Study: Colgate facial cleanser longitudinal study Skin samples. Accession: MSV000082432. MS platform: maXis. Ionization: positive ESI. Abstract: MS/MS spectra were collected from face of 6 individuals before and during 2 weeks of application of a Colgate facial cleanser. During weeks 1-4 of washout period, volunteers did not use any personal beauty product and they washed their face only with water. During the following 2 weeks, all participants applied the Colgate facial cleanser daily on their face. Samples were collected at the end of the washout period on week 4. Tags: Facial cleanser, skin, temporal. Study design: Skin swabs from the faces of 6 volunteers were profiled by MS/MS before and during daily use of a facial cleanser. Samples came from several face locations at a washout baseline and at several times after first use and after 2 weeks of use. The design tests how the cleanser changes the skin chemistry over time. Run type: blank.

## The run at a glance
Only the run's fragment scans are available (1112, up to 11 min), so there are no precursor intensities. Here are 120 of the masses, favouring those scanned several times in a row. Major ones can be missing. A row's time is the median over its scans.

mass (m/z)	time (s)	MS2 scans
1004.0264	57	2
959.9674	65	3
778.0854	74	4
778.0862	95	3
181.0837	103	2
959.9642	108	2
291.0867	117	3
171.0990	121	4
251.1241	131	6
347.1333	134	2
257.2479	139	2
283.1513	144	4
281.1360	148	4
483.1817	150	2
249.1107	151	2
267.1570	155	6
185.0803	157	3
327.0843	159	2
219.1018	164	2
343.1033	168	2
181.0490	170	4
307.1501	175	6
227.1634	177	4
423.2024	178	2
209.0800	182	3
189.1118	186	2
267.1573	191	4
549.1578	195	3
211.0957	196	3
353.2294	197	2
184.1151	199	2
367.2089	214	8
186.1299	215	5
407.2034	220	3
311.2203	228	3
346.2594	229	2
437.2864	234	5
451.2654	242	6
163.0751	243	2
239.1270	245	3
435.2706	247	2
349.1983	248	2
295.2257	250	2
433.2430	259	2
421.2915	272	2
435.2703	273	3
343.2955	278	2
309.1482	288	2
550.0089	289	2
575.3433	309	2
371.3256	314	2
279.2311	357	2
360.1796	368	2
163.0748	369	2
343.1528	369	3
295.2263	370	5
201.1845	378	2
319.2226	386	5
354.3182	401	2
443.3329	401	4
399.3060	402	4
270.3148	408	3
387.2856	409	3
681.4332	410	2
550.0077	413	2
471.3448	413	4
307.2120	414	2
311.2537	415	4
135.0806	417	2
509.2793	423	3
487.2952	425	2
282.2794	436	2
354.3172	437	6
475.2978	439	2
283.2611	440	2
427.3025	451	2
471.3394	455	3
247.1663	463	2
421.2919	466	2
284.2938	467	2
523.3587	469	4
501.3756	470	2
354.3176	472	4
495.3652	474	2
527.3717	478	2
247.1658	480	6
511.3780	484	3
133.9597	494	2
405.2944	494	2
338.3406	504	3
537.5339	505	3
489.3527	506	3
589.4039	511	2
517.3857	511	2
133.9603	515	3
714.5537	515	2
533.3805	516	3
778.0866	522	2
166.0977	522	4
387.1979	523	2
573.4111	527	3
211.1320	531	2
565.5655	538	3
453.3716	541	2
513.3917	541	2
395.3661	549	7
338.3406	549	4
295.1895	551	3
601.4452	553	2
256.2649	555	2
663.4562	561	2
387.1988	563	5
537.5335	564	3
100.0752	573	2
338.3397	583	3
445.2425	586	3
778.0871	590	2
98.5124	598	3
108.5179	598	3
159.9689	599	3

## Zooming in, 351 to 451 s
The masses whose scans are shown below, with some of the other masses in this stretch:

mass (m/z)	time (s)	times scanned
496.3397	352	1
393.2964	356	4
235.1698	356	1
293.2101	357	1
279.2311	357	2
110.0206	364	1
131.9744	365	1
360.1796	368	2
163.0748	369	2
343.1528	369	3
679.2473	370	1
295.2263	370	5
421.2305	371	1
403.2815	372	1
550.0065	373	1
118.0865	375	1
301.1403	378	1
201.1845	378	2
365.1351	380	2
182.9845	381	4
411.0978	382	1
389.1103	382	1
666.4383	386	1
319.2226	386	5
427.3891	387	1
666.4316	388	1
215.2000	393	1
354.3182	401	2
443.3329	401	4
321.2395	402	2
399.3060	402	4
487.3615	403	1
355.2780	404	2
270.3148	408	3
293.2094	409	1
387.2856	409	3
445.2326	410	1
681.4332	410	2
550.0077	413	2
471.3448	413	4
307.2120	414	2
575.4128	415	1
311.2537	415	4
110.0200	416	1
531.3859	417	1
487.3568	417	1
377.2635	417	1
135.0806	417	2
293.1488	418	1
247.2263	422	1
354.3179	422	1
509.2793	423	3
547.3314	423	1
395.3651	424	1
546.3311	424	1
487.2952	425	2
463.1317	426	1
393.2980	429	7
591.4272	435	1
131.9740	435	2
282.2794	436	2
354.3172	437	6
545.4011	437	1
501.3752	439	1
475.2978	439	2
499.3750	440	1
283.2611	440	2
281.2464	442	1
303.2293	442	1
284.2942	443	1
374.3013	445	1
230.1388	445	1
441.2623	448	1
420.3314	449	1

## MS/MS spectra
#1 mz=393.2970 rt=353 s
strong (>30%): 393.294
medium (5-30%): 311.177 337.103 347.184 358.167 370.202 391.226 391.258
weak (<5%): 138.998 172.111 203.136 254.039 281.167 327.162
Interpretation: Ion formula probably C22H42NaO4+. Another ion of the same compound would help confirm this.

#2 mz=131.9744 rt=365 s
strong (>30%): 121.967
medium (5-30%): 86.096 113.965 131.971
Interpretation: Probably not a sample metabolite as such: iron adduct ion, FeC2H6NO2+. A better scan would help confirm this. Estimated probability 0.91.

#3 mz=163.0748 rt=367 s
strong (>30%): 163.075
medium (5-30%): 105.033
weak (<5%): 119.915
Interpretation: Ion formula C10H11O2+; adduct and structure open. A better scan would help confirm this. Estimated probability 0.90.
Peak formulas, by exact mass:
- m/z 163.075 precursor
- m/z 105.033 C7H5O+ (loss of C3H6O)
Candidates, with the chance of each:
- Allyl benzoate, C=CCOC(=O)c1ccccc1 as [M+H]+ 30%
- Benzoylacetone, CC(=O)CC(=O)c1ccccc1 as [M+H]+ 9%
- 3-hydroxypropyl benzoate, O=C(OCCCO)c1ccccc1 as [M+H-H2O]+ 5%
- something else 56%

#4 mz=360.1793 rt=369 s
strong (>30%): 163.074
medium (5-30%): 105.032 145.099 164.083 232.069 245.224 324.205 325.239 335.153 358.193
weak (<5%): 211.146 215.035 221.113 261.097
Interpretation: Tentatively Di(propylene glycol) dibenzoate, CC(COCC(C)OC(=O)c1ccccc1)OC(=O)c1ccccc1 or a related isomer (C20H22O5, [M+NH4]+). A better scan would help confirm this. Estimated probability 0.60.
Peak formulas, by exact mass:
- m/z 215.035 C12H7O4+
- m/z 163.074 C10H11O2+
- m/z 105.032 C7H5O+
Candidates for C20H22O5 [M+NH4]+, with the chance of each:
- Di(propylene glycol) dibenzoate, CC(COCC(C)OC(=O)c1ccccc1)OC(=O)c1ccccc1 26%
- 2-(2-benzoyloxypropoxy)propyl benzoate, CC(COC(=O)c1ccccc1)OCC(C)OC(=O)c1ccccc1 9%
- 2-(1-benzoyloxypropan-2-yloxy)propyl benzoate, CC(COC(=O)c1ccccc1)OC(C)COC(=O)c1ccccc1 8%
- 3-(3-benzoyloxypropoxy)propyl benzoate, O=C(OCCCOCCCOC(=O)c1ccccc1)c1ccccc1 6%
- something else 51%

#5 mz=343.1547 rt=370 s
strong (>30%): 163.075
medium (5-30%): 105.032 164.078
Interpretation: Appears at about the same time as scan 4, and the two masses fit one molecule, C20H22O5, as [M+NH4]+ there and [M+H]+ here. Tentatively Di(propylene glycol) dibenzoate, CC(COCC(C)OC(=O)c1ccccc1)OC(=O)c1ccccc1 (C20H22O5, [M+H]+). Estimated probability 0.61.
Peak formulas, by exact mass:
- m/z 163.075 C10H11O2+
- m/z 105.032 C7H5O+
Candidates for C20H22O5 [M+H]+, with the chance of each:
- Di(propylene glycol) dibenzoate, CC(COCC(C)OC(=O)c1ccccc1)OC(=O)c1ccccc1 61%
- 2-(2-benzoyloxypropoxy)propyl benzoate, CC(COC(=O)c1ccccc1)OCC(C)OC(=O)c1ccccc1 11%
- 3-(3-benzoyloxypropoxy)propyl benzoate, O=C(OCCCOCCCOC(=O)c1ccccc1)c1ccccc1 10%
- 2-(1-benzoyloxypropan-2-yloxy)propyl benzoate, CC(COC(=O)c1ccccc1)OC(C)COC(=O)c1ccccc1 9%
- something else 9%

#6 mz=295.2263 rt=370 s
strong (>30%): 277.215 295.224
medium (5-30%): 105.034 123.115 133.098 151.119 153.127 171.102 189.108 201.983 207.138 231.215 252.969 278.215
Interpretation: Ion formula C18H31O3+; adduct and structure open. Estimated probability 1.00.
Peak formulas, by exact mass:
- m/z 295.224 precursor
- m/z 277.215 C18H29O2+ (loss of H2O)
- m/z 207.138 C13H19O2+ (loss of C5H12O)
- m/z 171.102 C9H15O3+
- m/z 153.127 C10H17O+
- m/z 105.034 C7H5O+

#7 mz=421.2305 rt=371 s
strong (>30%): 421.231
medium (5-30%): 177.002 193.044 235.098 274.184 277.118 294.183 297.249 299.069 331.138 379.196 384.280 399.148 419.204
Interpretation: Ion formula C18H39NaO7P+; adduct and structure open. A better scan would help confirm this.

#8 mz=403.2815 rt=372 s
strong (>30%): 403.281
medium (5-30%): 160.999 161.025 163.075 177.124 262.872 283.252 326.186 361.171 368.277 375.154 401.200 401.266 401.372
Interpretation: Ion formula probably C23H40NaO4+. Another ion of the same compound would help confirm this.

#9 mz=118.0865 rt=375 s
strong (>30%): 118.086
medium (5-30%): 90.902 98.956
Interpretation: Ion formula probably C5H12NO2+. A better scan would help confirm this.

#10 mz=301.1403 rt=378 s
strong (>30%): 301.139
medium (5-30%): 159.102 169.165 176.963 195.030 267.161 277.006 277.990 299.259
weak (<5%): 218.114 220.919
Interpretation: Ion formula probably C16H22NaO4+. A better scan would help confirm this.

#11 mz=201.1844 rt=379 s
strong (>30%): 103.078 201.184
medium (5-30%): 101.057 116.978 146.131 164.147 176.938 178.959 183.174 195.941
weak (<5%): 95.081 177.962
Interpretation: Ion C12H25O2+, likely [M+H]+ of C12H24O2; structure open.

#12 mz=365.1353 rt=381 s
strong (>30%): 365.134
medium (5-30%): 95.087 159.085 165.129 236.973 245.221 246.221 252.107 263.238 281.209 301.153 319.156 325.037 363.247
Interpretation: Ion formula probably C20H22NaO5+. Another ion of the same compound would help confirm this. Some main peaks are unassigned, so the spectrum may be mixed.

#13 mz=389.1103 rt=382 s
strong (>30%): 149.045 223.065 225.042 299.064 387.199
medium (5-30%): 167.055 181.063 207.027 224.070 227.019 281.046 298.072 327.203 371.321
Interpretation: Reads as siloxane background ion. Estimated probability 0.85.

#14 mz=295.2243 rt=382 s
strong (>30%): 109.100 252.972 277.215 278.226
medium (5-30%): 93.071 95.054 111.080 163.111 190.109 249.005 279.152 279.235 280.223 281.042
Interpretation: Ion formula C18H31O3+; adduct and structure open. A better scan would help confirm this.

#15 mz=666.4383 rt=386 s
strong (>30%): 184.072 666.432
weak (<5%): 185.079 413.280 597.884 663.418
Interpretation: Ion C33H65NO10P+, likely [M+H]+ of C33H64NO10P; structure open. Estimated probability 0.88. Class: Glycerophospholipids.
Peak formulas, by exact mass:
- m/z 666.432 precursor
- m/z 184.072 C5H15NO4P+

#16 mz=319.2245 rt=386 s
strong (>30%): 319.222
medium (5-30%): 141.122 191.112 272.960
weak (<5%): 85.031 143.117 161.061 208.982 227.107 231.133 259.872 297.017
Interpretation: Ion formula probably C18H32NaO3+. A better scan would help confirm this.

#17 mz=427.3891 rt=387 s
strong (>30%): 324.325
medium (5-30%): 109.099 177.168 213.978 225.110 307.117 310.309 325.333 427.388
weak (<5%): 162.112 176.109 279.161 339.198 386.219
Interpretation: Ion C25H51N2O3+, likely [M+H]+ of C25H50N2O3; structure open. Estimated probability 0.79.
Peak formulas, by exact mass:
- m/z 427.388 precursor
- m/z 324.325 C21H42NO+
- m/z 310.309 C20H40NO+
- m/z 162.112 C7H16NO3+
Candidates for C25H50N2O3 [M+H]+, with the chance of each:
- carboxymethyl-dimethyl-[3-(octadecanoylamino)propyl]azanium, CCCCCCCCCCCCCCCCCC(=O)NCCC[N+](C)(C)CC(=O)[O-] 24%
- CC(C)CCCCCCCCCCCCCCC(=O)NCCC[N+](C)(C)CC(=O)[O-] 5%
- something else 71%

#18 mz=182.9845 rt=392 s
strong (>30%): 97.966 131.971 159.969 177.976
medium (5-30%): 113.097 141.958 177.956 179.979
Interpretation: Reads as inorganic or metal-containing ion. Estimated probability 0.80.

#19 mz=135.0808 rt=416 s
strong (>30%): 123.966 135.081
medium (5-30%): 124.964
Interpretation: Ion formula C9H11O+; adduct and structure open. A better scan would help confirm this.

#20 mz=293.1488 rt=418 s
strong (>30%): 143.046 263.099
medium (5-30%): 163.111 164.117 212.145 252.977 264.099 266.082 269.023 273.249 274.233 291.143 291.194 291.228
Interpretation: Ion formula probably C18H22NaO2+. Another ion of the same compound would help confirm this. Estimated probability 0.57.
Peak formulas, by exact mass:
- m/z 163.111 C11H15O+
- m/z 143.046 C8H8NaO+

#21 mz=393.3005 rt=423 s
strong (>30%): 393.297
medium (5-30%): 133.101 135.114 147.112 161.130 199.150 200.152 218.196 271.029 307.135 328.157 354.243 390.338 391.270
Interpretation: Ion formula probably C24H41O4+. A better scan would help confirm this.

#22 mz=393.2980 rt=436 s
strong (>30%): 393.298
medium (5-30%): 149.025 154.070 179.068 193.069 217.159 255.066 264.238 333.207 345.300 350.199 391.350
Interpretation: Ion formula probably C24H41O4+. A better scan would help confirm this.

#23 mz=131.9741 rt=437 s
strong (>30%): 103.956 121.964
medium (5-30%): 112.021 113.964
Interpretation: Reads as inorganic or metal-containing ion. Estimated probability 0.80.

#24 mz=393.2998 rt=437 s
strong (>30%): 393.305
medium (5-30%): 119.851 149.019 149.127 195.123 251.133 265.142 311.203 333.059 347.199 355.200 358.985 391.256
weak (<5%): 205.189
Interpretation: Low-mass fragments fit 149.127 C6H17N2O2+.

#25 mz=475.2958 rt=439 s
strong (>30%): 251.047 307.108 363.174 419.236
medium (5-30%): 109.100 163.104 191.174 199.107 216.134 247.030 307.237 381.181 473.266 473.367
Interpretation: Ion C28H44O4P+, likely [M+H]+ of C28H43O4P; structure open. Estimated probability 0.84. Class: Organic phosphoric acids and derivatives.
Peak formulas, by exact mass:
- m/z 419.236 C24H36O4P+ (loss of C4H8)
- m/z 363.174 C20H28O4P+
- m/z 307.237 C16H36O3P+
- m/z 307.108 C16H20O4P+
- m/z 109.100 C8H13+

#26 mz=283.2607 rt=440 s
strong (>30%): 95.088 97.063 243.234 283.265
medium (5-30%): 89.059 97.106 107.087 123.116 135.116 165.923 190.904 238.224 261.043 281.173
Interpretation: Ion formula C18H35O2+; adduct and structure open. A better scan would help confirm this.

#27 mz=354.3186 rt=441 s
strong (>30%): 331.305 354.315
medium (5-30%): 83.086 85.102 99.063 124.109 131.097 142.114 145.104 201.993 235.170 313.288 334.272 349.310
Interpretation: Low-mass fragments fit 85.102 C6H13+, 83.086 C6H11+.

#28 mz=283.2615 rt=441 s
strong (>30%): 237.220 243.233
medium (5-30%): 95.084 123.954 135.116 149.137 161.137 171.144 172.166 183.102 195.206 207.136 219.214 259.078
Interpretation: Formula candidates: C18H35O2+, score 0.18. Neutral losses: C2H6O to 237.220.

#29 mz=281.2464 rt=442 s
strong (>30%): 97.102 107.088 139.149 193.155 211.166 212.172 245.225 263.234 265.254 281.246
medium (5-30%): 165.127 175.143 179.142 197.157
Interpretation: Ion formula C18H33O2+; adduct and structure open.

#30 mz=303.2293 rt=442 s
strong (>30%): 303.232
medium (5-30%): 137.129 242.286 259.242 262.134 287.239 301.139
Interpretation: Ion formula probably C20H31O2+. A better scan would help confirm this.

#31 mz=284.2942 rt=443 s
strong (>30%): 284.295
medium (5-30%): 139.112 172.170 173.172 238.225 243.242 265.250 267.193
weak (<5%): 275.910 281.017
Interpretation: Ion formula C18H38NO+; adduct and structure open.

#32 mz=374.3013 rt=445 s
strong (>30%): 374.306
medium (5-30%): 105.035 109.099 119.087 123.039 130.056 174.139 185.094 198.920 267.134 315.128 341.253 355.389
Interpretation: Ion formula C22H41NNaO2+; adduct and structure open. Another ion of the same compound would help confirm this.

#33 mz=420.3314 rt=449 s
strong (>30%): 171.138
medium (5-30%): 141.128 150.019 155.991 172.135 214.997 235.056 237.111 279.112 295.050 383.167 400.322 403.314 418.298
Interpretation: Ion formula C22H46NO6+; adduct and structure open. Another ion of the same compound would help confirm this.

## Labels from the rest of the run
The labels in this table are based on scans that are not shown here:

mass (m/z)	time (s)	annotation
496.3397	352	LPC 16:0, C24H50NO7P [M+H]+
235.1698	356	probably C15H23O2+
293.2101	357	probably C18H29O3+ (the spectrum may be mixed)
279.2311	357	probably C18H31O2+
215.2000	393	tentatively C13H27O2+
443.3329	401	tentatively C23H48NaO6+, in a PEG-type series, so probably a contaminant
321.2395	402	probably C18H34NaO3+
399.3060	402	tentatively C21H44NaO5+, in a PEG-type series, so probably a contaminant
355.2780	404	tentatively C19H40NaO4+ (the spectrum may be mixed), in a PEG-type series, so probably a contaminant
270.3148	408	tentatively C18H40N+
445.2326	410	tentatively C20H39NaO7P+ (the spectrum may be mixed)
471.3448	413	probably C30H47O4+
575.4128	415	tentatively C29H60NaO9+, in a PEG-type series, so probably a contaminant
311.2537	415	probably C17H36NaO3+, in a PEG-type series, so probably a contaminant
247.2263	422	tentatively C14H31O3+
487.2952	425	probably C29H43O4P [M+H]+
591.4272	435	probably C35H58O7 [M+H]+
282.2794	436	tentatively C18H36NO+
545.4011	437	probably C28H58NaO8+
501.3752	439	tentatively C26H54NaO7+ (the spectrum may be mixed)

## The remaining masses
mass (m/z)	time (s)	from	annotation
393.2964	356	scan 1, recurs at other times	tentatively C22H42NaO4+ (perhaps background, or a peak's tail)
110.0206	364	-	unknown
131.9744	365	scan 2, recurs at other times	probably an iron adduct ion (perhaps background, or a peak's tail)
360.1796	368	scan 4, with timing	probably [M+NH4]+ of the molecule that gives 343.1528 (tentatively Di(propylene glycol) dibenzoate), usually a lab contaminant
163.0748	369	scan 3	probably C10H11O2+
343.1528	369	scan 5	tentatively Di(propylene glycol) dibenzoate, C20H22O5 [M+H]+, usually a lab contaminant
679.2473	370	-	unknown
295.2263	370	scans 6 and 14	C18H31O3+
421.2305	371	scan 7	probably C18H39NaO7P+
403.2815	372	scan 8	tentatively C23H40NaO4+
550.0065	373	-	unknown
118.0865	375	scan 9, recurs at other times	tentatively C5H12NO2+ (perhaps background, or a peak's tail)
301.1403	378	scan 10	tentatively C16H22NaO4+
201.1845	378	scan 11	probably C12H24O2 [M+H]+
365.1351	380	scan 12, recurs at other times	tentatively C20H22NaO5+ (the spectrum may be mixed) (perhaps background, or a peak's tail)
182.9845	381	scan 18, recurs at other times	probably an inorganic or metal-containing ion (perhaps background, or a peak's tail)
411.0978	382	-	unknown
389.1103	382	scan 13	probably a siloxane background ion
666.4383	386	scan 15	probably C33H64NO10P [M+H]+
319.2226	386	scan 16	tentatively C18H32NaO3+
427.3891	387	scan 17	probably C25H50N2O3 [M+H]+
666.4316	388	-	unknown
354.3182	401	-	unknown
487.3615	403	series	probably an ethoxylated polymer, one of a series with steps of C2H4O
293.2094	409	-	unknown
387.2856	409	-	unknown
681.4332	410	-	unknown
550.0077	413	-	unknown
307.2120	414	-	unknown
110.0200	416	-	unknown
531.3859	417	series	probably an ethoxylated polymer, one of a series with steps of C2H4O
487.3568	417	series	probably an ethoxylated polymer, one of a series with steps of C2H4O
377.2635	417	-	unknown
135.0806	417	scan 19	probably C9H11O+
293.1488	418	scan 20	tentatively C18H22NaO2+
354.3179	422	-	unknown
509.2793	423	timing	probably [M+Na]+ of the molecule that gives 487.2952 (C29H43O4P)
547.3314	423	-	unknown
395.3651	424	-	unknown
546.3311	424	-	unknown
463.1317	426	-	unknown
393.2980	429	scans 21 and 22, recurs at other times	tentatively C24H41O4+ (perhaps background, or a peak's tail)
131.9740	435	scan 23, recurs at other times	probably an inorganic or metal-containing ion (perhaps background, or a peak's tail)
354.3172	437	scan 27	unknown
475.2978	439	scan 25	probably C28H43O4P [M+H]+
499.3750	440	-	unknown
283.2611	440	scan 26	probably C18H35O2+
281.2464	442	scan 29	probably C18H33O2+
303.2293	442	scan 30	tentatively C20H31O2+
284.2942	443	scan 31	probably C18H38NO+
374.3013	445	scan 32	probably C22H41NNaO2+
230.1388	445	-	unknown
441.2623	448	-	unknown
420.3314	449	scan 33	probably C22H46NO6+

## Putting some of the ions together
- At 369 s, 2 masses probably come from one molecule, tentatively Di(propylene glycol) dibenzoate (C20H22O5), usually a lab contaminant: 343.1528 [M+H]+ and 360.1796 [M+NH4]+.
- At 425 s, 2 masses probably come from one molecule, C29H43O4P: 487.2952 [M+H]+ and 509.2793 [M+Na]+.